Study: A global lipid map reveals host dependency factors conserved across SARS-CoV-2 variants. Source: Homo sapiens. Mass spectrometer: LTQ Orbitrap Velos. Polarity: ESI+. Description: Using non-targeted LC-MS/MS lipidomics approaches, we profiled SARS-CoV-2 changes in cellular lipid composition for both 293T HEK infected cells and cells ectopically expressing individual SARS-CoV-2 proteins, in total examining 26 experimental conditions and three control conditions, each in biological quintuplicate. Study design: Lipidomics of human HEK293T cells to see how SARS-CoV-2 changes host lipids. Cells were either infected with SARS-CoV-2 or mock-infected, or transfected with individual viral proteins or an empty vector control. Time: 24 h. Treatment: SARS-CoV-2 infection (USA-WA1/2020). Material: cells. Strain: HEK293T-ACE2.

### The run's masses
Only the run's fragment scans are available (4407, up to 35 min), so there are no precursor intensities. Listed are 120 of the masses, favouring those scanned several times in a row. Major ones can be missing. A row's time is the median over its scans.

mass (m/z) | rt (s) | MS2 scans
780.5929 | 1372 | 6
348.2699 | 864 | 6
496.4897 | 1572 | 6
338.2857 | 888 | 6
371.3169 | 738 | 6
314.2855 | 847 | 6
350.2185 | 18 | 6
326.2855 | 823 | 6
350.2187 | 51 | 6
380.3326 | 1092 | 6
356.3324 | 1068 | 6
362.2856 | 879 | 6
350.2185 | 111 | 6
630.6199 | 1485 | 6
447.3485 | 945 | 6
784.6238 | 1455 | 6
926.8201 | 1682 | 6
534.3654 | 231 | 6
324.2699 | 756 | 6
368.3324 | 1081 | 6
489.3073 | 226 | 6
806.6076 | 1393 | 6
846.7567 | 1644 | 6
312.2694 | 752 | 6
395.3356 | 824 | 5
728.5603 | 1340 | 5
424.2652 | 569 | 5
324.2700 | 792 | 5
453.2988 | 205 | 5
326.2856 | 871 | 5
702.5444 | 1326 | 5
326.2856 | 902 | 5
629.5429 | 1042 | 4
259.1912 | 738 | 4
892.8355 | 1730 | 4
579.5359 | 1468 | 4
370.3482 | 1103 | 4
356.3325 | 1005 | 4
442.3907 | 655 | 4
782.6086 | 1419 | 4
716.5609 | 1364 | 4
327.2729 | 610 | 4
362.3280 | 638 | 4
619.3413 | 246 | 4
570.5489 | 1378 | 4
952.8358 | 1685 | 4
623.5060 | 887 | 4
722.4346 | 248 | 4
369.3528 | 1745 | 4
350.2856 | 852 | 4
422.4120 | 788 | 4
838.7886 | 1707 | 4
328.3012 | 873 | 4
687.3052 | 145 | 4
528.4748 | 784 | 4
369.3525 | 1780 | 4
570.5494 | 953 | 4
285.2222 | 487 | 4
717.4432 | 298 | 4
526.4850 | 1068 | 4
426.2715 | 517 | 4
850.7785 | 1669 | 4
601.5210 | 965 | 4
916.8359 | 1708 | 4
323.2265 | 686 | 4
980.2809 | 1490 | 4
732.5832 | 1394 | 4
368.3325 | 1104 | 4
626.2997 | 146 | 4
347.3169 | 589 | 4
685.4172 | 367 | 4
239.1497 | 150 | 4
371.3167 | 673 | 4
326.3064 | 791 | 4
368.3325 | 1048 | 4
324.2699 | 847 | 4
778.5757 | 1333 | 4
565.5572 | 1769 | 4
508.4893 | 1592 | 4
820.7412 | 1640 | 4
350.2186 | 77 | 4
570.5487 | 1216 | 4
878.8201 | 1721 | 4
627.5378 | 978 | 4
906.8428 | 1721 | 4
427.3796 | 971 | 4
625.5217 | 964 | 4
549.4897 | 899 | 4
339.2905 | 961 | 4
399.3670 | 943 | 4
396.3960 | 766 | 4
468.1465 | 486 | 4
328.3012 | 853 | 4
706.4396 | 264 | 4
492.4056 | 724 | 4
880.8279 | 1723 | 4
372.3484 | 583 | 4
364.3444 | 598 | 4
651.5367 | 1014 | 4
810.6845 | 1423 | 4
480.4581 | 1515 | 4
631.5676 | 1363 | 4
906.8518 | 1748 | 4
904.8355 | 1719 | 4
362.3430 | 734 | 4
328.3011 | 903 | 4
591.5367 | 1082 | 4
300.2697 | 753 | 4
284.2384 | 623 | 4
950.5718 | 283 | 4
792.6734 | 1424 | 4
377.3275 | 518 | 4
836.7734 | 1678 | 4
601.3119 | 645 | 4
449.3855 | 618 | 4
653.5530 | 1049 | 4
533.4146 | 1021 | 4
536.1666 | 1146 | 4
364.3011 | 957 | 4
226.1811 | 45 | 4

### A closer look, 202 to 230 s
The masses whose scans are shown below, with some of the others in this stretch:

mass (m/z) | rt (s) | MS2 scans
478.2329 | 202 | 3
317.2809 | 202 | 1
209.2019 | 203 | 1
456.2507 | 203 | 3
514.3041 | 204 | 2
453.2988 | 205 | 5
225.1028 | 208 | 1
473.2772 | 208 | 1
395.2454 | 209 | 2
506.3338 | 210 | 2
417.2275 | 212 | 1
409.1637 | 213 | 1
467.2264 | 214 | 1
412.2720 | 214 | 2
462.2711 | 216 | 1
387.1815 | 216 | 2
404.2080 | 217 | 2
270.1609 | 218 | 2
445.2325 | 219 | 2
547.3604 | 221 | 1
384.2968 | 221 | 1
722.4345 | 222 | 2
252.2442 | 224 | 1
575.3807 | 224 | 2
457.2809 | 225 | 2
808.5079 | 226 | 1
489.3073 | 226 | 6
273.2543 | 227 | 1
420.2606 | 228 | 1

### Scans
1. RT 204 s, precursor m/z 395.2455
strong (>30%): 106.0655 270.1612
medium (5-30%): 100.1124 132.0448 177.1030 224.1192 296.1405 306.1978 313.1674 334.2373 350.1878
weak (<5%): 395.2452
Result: Formula candidates: C23H31N4O2+, score 0.89. If right, neutral C23H30N4O2, [M+H]+. Assuming C23H31N4O2+: fragment formulas: 350.1878 C21H24N3O2+, 313.1674 C17H21N4O2+, 306.1978 C20H24N3+, 296.1405 C17H18N3O2+, 270.1612 C16H20N3O+, 224.1192 C14H14N3+, 177.1030 C10H13N2O+, 132.0448 C8H6NO+, 106.0655 C7H8N+, 100.1124 C6H14N+. Losses from the precursor: C2H7N to 350.1878.

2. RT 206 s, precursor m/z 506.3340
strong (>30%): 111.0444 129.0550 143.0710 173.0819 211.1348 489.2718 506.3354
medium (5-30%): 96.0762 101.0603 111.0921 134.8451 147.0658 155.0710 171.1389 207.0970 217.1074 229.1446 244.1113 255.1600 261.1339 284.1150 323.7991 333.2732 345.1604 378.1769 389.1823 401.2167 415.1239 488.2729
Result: Low-mass fragments fit 171.1389 C10H19O2+, 155.0710 C8H11O3+, 147.0658 C6H11O4+, 143.0710 C7H11O3+, 129.0550 C6H9O3+, 111.0921 C6H11N2+, 111.0444 C6H7O2+, 101.0603 C5H9O2+.

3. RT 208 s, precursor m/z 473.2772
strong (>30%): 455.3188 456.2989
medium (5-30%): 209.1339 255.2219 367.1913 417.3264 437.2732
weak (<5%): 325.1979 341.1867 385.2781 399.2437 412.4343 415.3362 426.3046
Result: Ion formula probably C25H37N4O5+. This ion alone may not settle the call. Much of the strong signal is not assigned to this ion.

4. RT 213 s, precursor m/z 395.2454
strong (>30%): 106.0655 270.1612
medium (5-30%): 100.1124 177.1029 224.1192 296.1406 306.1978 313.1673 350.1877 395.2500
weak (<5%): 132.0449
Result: Formula candidates: C23H31N4O2+, score 0.90. If right, neutral C23H30N4O2, [M+H]+. Assuming C23H31N4O2+: assigned product ions: 350.1877 C21H24N3O2+, 313.1673 C17H21N4O2+, 306.1978 C20H24N3+, 296.1406 C17H18N3O2+, 270.1612 C16H20N3O+, 224.1192 C14H14N3+, 177.1029 C10H13N2O+, 132.0449 C8H6NO+, 106.0655 C7H8N+, 100.1124 C6H14N+. Losses from the precursor: C2H7N to 350.1877.

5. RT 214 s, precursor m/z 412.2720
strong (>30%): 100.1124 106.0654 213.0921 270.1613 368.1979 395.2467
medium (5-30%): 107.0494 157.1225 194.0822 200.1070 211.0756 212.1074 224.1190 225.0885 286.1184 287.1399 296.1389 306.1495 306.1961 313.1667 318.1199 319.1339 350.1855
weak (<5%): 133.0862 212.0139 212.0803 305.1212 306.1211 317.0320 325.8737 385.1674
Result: Ion formula probably C23H34N5O2+. Confidence 0.65.
Assigned peaks: 395.2467 C23H31N4O2+ loss of NH3; 313.1667 C17H21N4O2+ loss of C6H13N; 287.1399 C14H17N5O2+•; 270.1613 C16H20N3O+ loss of C7H14N2O; 224.1190 C14H14N3+ loss of C9H20N2O2; 213.0921 C14H13O2+ loss of C9H21N5; 212.1074 C14H14NO+; 211.0756 C14H11O2+; 200.1070 C13H14NO+; 157.1225 C9H17O2+; 107.0494 C7H7O+; 106.0654 C7H8N+; 100.1124 C6H14N+

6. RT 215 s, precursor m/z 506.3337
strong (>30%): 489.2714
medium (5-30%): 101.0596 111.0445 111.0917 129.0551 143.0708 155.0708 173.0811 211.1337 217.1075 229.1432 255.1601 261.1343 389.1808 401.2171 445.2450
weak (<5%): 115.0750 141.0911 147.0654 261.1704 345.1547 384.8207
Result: Ion formula probably C25H48NO9+. This ion alone may not settle the call. Confidence 0.83.
Assigned peaks: 261.1343 C12H21O6+; 255.1601 C14H23O4+; 217.1075 C10H17O5+; 211.1337 C12H19O3+; 173.0811 C8H13O4+; 155.0708 C8H11O3+; 147.0654 C6H11O4+; 143.0708 C7H11O3+; 141.0911 C8H13O2+; 129.0551 C6H9O3+; 115.0750 C6H11O2+; 111.0445 C6H7O2+; 101.0596 C5H9O2+

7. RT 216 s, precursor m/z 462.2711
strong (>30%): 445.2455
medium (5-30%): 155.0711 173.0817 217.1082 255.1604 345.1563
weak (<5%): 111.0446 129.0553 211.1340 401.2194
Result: Ion C22H40NO9+, likely [M+NH4]+ of C22H36O9; structure open. Confidence 0.82.
Assigned peaks: 445.2455 C22H37O9+ loss of NH3; 345.1563 C16H25O8+ loss of C6H15NO; 255.1604 C14H23O4+; 217.1082 C10H17O5+; 211.1340 C12H19O3+; 173.0817 C8H13O4+; 155.0711 C8H11O3+; 129.0553 C6H9O3+; 111.0446 C6H7O2+

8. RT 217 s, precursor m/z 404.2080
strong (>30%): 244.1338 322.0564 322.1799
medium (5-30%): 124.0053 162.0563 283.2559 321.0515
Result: Ion formula probably C22H30NO6+. This ion alone may not settle the call.

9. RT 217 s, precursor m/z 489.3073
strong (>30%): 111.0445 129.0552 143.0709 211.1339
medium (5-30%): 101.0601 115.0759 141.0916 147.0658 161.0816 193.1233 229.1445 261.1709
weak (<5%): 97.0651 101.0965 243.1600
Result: Ion formula probably C25H45O9+. Confidence 0.86.
Assigned peaks: 261.1709 C13H25O5+; 243.1600 C13H23O4+; 229.1445 C12H21O4+; 211.1339 C12H19O3+; 193.1233 C12H17O2+; 161.0816 C7H13O4+; 147.0658 C6H11O4+; 143.0709 C7H11O3+; 141.0916 C8H13O2+; 129.0552 C6H9O3+; 115.0759 C6H11O2+; 111.0445 C6H7O2+; 101.0601 C5H9O2+; 97.0651 C6H9O+

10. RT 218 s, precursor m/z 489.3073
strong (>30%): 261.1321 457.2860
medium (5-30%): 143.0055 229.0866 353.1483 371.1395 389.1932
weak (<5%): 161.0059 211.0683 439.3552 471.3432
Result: Ion formula probably C25H45O9+. This scan alone may not settle the call. Much of the strong signal is not assigned to this ion.

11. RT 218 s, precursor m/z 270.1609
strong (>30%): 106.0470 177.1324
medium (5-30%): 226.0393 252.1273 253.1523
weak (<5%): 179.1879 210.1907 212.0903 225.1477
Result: Ion formula probably C16H20N3O+. This scan alone may not settle the call. Much of the strong signal is not assigned to this ion.

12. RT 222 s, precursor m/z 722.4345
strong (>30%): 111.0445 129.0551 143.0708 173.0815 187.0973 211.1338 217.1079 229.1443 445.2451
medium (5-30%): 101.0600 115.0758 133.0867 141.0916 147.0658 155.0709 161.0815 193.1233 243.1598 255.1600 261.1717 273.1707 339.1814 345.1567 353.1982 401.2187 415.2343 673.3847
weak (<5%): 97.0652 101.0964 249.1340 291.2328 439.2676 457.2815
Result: Ion C35H64NO14+, likely [M+NH4]+ of C35H60O14; structure open. Confidence 0.98.
Assigned peaks: 673.3847 C34H57O13+; 445.2451 C22H37O9+; 415.2343 C21H35O8+; 401.2187 C20H33O8+; 353.1982 C19H29O6+; 345.1567 C16H25O8+; 339.1814 C18H27O6+; 273.1707 C14H25O5+; 261.1717 C13H25O5+; 255.1600 C14H23O4+; 249.1340 C11H21O6+; 243.1598 C13H23O4+; 229.1443 C12H21O4+; 217.1079 C10H17O5+; 211.1338 C12H19O3+; 193.1233 C12H17O2+; 187.0973 C9H15O4+; 173.0815 C8H13O4+; 161.0815 C7H13O4+; 155.0709 C8H11O3+; 147.0658 C6H11O4+; 143.0708 C7H11O3+; 141.0916 C8H13O2+; 133.0867 C6H13O3+; 129.0551 C6H9O3+; 115.0758 C6H11O2+; 111.0445 C6H7O2+; 101.0600 C5H9O2+

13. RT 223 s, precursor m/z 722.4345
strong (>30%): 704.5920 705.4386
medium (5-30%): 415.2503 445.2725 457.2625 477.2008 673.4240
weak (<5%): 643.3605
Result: The ion is C35H64NO14+. This scan alone may not settle the call. Much of the strong signal is not assigned to this ion.

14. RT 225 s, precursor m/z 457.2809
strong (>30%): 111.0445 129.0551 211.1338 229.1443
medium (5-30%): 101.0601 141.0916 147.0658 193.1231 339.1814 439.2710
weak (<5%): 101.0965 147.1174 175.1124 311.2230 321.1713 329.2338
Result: Ion formula probably C24H41O8+. Confidence 0.82.
Assigned peaks: 439.2710 C24H39O7+ loss of H2O; 339.1814 C18H27O6+ loss of C6H14O2; 329.2338 C18H33O5+ loss of C6H8O3; 229.1443 C12H21O4+; 211.1338 C12H19O3+; 193.1231 C12H17O2+; 175.1124 C12H15O+; 147.1174 C11H15+; 147.0658 C6H11O4+; 141.0916 C8H13O2+; 129.0551 C6H9O3+; 111.0445 C6H7O2+; 101.0965 C6H13O+; 101.0601 C5H9O2+

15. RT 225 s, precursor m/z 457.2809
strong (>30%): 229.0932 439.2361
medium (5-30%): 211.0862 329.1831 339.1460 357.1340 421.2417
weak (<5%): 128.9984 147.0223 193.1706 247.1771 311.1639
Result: Ion formula probably C24H41O8+. This scan alone may not settle the call. Much of the strong signal is not assigned to this ion.

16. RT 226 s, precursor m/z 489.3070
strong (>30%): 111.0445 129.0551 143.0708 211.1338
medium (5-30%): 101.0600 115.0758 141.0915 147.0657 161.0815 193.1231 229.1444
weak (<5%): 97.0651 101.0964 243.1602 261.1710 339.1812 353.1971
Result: Ion C25H45O9+, likely [M+H]+ of C25H44O9; structure open. Confidence 0.82.
Chance of each structure for C25H44O9 [M+H]+: COC(=O)CCCCC(=O)OCCCCCCOC(=O)CCCCC(=O)OCCCCCCO (in silico) (0.15); something else (0.85)
Assigned peaks: 261.1710 C13H25O5+; 243.1602 C13H23O4+; 229.1444 C12H21O4+; 211.1338 C12H19O3+; 193.1231 C12H17O2+; 161.0815 C7H13O4+; 147.0657 C6H11O4+; 143.0708 C7H11O3+; 141.0915 C8H13O2+; 129.0551 C6H9O3+; 115.0758 C6H11O2+; 111.0445 C6H7O2+; 101.0600 C5H9O2+

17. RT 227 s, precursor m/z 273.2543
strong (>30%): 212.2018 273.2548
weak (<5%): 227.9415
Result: Ion formula probably C15H33N2O2+. Confidence 0.79.
Assigned peaks: 273.2548 C15H33N2O2+ precursor; 212.2018 C13H26NO+ loss of C2H7NO

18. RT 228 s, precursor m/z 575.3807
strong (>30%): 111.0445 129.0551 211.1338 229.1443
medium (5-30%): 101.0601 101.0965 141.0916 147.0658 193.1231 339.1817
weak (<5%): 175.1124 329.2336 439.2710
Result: Formula candidates: C30H55O10+, score 0.77. If right, neutral C30H54O10, [M+H]+. Assuming C30H55O10+: fragments: 229.1443 C12H21O4+, 211.1338 C12H19O3+, 193.1231 C12H17O2+, 147.0658 C6H11O4+, 141.0916 C8H13O2+, 129.0551 C6H9O3+, 111.0445 C6H7O2+, 101.0965 C6H13O+, 101.0601 C5H9O2+.

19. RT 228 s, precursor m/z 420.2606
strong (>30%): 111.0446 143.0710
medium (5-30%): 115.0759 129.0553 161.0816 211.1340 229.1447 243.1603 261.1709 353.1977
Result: Ion C20H38NO8+, likely [M+NH4]+ of C20H34O8; structure open. Confidence 1.00.
Chance of each structure for C20H34O8 [M+NH4]+: COC(=O)CCCCC(=O)OCCCCCCOC(=O)CCCCC(=O)OC (in silico) (0.17); something else (0.83)
Assigned peaks: 353.1977 C19H29O6+; 261.1709 C13H25O5+ loss of C7H13NO3; 243.1603 C13H23O4+ loss of C7H15NO4; 229.1447 C12H21O4+ loss of C8H17NO4; 211.1340 C12H19O3+; 161.0816 C7H13O4+; 143.0710 C7H11O3+; 129.0553 C6H9O3+; 115.0759 C6H11O2+; 111.0446 C6H7O2+

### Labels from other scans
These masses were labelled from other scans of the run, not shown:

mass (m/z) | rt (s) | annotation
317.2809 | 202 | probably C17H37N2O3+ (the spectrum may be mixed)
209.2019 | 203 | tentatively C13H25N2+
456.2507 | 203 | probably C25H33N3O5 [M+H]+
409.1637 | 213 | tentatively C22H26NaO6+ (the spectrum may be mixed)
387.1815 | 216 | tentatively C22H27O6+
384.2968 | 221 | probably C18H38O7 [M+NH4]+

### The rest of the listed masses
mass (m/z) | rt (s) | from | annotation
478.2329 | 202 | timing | probably [M+Na]+ of the molecule that gives 456.2507 (C25H33N3O5)
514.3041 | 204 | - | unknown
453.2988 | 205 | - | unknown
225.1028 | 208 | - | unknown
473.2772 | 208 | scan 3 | tentatively C25H37N4O5+ (the spectrum may be mixed)
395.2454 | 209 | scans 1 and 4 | unknown
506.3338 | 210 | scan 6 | tentatively C25H48NO9+
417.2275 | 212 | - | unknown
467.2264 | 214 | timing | probably [M+Na]+ of the molecule that gives 462.2711 (C22H36O9)
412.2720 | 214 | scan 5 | tentatively C23H34N5O2+
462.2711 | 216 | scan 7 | probably C22H36O9 [M+NH4]+
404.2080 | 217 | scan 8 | tentatively C22H30NO6+
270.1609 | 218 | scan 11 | tentatively C16H20N3O+ (the spectrum may be mixed)
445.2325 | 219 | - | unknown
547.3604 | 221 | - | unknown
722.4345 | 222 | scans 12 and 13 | probably C35H60O14 [M+NH4]+
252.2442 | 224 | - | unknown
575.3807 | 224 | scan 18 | unknown
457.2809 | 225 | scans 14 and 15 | tentatively C24H41O8+
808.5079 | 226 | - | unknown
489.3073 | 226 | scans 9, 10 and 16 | probably C25H44O9 [M+H]+
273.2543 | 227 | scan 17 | tentatively C15H33N2O2+
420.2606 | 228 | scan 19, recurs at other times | probably C20H34O8 [M+NH4]+ (perhaps background, or a peak's tail)

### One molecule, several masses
- At 203 s, 2 masses probably come from one molecule, C25H33N3O5: 456.2507 [M+H]+ and 478.2329 [M+Na]+.
- At 216 s, 2 masses probably come from one molecule, C22H36O9: 462.2711 [M+NH4]+ and 467.2264 [M+Na]+.